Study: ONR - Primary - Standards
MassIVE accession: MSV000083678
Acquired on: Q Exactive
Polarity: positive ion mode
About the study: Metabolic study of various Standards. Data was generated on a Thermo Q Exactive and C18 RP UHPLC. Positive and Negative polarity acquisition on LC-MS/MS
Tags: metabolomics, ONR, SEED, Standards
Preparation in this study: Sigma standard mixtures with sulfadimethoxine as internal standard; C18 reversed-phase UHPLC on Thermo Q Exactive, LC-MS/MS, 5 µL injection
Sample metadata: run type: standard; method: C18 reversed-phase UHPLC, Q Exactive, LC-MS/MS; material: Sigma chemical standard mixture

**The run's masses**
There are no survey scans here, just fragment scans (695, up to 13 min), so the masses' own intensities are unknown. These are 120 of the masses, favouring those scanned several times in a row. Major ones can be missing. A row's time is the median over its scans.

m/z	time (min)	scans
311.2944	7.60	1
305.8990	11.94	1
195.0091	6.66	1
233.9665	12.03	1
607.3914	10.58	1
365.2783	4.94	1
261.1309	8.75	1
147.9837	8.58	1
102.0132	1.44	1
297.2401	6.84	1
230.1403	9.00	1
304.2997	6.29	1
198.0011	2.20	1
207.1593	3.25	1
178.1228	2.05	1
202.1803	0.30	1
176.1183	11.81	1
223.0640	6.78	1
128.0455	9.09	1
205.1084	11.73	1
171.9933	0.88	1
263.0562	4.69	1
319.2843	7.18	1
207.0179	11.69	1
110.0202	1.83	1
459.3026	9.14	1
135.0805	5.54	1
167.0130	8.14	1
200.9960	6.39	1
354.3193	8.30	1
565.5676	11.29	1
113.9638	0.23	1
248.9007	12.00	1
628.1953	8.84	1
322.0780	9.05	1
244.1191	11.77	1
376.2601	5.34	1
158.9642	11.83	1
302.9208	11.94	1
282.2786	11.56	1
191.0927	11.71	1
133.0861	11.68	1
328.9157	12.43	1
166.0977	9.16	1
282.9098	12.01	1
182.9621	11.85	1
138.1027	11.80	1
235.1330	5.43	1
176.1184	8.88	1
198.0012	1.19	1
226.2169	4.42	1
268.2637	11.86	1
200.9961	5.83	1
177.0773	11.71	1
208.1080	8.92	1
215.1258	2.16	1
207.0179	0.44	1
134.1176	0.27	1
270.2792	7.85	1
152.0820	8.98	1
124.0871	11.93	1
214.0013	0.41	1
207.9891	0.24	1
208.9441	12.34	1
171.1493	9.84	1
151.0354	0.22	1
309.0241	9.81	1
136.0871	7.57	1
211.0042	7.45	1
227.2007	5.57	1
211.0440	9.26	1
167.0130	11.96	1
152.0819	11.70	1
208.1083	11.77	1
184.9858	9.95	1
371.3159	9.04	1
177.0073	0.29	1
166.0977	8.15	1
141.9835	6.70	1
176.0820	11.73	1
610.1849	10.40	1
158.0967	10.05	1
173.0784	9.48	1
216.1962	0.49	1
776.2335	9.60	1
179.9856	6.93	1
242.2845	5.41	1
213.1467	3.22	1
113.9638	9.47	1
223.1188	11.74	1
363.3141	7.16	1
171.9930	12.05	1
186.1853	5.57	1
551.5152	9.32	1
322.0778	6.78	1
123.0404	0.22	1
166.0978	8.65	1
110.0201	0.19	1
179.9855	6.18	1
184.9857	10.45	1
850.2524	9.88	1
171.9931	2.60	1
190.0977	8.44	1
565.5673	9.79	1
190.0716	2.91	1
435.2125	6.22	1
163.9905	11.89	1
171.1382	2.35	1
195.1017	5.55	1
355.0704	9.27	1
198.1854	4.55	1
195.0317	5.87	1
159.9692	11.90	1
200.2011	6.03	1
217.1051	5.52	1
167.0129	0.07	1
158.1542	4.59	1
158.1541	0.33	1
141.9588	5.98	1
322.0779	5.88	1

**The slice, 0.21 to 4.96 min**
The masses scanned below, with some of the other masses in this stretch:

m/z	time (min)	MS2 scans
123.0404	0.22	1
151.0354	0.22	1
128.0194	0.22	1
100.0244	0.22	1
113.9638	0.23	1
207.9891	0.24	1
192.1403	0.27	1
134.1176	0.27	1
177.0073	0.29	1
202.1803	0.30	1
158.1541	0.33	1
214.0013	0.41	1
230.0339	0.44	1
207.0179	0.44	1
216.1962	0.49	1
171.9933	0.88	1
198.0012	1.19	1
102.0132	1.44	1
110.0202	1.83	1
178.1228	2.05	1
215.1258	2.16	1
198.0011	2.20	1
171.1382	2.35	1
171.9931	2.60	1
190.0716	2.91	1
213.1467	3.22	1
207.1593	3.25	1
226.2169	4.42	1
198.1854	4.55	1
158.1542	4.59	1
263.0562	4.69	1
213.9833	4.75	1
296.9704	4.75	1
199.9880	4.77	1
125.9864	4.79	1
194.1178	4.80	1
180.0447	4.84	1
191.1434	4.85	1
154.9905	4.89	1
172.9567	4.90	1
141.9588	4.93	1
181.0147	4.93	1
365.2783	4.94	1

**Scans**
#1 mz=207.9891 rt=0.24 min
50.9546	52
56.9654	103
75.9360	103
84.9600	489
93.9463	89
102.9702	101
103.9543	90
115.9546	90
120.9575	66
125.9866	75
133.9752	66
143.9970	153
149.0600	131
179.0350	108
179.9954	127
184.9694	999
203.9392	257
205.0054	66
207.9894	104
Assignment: Likely inorganic or metal-containing ion.

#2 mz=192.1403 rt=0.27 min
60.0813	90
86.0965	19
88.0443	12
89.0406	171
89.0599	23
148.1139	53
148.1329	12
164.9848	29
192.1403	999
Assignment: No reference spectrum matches. No formula scored well.

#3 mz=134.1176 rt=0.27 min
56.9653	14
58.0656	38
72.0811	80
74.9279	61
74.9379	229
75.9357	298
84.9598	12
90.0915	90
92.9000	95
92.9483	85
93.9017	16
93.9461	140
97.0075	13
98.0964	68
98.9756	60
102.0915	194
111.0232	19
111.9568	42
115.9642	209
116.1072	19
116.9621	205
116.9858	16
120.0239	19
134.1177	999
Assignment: Ion C6H16NO2+, likely [M+H]+ of C6H15NO2; structure open.

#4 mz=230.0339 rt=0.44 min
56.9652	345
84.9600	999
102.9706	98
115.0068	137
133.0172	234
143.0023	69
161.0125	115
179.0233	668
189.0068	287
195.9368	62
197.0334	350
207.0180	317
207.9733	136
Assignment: Reads as calcium adduct ion (CaC7H12NO5+).

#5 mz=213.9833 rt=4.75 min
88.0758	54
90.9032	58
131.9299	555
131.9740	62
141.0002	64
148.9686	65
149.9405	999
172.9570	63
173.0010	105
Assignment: Likely inorganic or metal-containing ion.

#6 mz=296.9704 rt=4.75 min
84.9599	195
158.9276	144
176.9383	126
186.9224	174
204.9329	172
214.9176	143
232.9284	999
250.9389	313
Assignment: Likely inorganic or metal-containing ion.

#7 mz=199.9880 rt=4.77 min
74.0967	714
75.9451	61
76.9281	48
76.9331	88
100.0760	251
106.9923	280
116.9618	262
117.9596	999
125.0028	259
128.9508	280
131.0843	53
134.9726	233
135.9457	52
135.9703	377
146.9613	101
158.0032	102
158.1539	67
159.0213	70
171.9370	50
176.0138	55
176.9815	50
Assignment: Likely inorganic or metal-containing ion.

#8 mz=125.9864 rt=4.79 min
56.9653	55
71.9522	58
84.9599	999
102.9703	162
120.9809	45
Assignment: Reads as calcium adduct ion (CaC3H4NO2+).

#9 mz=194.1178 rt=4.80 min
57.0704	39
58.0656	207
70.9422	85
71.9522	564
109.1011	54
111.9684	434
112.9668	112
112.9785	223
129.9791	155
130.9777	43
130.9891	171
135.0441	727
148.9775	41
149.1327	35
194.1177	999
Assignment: Ion C11H16NO2+, likely [M]+ of C11H16NO2; structure open.

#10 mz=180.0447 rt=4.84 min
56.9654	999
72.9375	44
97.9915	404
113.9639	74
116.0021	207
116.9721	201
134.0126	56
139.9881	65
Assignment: Reads as calcium adduct ion (CaC6H10N3O+).

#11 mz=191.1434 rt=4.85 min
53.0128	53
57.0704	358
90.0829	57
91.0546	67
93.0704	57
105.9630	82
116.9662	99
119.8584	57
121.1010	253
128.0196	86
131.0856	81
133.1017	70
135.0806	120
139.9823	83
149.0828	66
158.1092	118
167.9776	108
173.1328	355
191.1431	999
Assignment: Ion C13H19O+, likely [M+H]+ of C13H18O; structure open.
Assigned peaks: 191.1431 C13H19O+ (precursor); 173.1328 C13H17+ (H2O lost); 158.1092 C12H14+•; 135.0806 C9H11O+ (C4H8 lost); 133.1017 C10H13+ (C3H6O lost); 131.0856 C10H11+ (C3H8O lost); 121.1010 C9H13+ (C4H6O lost); 93.0704 C7H9+ (C6H10O lost); 91.0546 C7H7+; 57.0704 C4H9+
Possible structures for C13H18O [M+H]+ (probability): Damascenone, CC=CC(=O)C1=C(C)C=CCC1(C)C 0.38; 1-(5,5-dimethylcyclohexa-1,3-dien-1-yl)pent-4-en-1-one, C=CCCC(=O)C1=CC=CC(C)(C)C1 0.14; 1-(4,6,6-trimethylcyclohexa-1,3-dien-1-yl)but-2-en-1-one, CC=CC(=O)C1=CC=C(C)CC1(C)C 0.07; not listed 0.41

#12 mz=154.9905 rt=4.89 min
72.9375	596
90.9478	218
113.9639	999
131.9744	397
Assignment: Likely inorganic or metal-containing ion.

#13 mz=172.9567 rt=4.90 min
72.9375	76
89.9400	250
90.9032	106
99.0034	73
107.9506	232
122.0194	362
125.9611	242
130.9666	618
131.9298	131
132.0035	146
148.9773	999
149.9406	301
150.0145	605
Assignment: Likely inorganic or metal-containing ion.

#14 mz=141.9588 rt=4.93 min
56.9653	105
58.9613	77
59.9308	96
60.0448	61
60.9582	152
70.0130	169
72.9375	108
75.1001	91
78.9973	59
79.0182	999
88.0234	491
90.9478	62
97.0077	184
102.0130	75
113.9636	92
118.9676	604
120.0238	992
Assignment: Likely inorganic or metal-containing ion. A better scan would help confirm this.

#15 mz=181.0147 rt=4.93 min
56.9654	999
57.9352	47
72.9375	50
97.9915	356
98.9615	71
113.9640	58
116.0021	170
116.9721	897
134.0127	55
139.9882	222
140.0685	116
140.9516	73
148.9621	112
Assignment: Likely inorganic or metal-containing ion.

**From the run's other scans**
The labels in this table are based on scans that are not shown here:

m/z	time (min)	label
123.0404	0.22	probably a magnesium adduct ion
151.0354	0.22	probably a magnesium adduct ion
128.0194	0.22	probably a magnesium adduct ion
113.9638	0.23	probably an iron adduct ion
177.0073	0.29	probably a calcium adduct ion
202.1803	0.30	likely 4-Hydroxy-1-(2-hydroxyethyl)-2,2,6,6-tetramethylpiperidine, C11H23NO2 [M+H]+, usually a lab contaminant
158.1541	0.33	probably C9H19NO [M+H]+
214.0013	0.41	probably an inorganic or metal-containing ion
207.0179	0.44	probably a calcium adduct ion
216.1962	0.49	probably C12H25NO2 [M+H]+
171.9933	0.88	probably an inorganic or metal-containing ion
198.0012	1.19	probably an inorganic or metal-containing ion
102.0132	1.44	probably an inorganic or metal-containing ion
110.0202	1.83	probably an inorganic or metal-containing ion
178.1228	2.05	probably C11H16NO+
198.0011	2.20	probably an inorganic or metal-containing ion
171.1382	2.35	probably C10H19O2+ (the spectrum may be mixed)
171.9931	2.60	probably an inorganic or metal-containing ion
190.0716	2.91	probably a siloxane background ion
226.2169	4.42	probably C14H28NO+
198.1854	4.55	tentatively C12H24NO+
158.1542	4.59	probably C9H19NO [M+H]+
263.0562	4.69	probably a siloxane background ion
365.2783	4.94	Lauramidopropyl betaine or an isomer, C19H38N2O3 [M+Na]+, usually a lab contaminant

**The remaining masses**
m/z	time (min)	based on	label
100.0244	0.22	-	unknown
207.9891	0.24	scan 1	probably an inorganic or metal-containing ion
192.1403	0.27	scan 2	unknown
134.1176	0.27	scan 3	probably C6H15NO2 [M+H]+
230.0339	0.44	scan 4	probably a calcium adduct ion
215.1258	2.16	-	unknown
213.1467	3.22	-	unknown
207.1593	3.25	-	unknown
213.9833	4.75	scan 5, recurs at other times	probably an inorganic or metal-containing ion (perhaps background, or a peak's tail)
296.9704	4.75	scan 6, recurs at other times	probably an inorganic or metal-containing ion (perhaps background, or a peak's tail)
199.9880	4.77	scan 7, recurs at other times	probably an inorganic or metal-containing ion (perhaps background, or a peak's tail)
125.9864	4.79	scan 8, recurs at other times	probably a calcium adduct ion (perhaps background, or a peak's tail)
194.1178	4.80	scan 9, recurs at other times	probably C11H16NO2 [M]+ (perhaps background, or a peak's tail)
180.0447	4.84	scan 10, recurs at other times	probably a calcium adduct ion (perhaps background, or a peak's tail)
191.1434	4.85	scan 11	probably C13H18O [M+H]+
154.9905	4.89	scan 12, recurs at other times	probably an inorganic or metal-containing ion (perhaps background, or a peak's tail)
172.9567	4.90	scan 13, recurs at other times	probably an inorganic or metal-containing ion (perhaps background, or a peak's tail)
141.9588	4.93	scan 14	probably an inorganic or metal-containing ion
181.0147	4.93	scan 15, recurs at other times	probably an inorganic or metal-containing ion (perhaps background, or a peak's tail)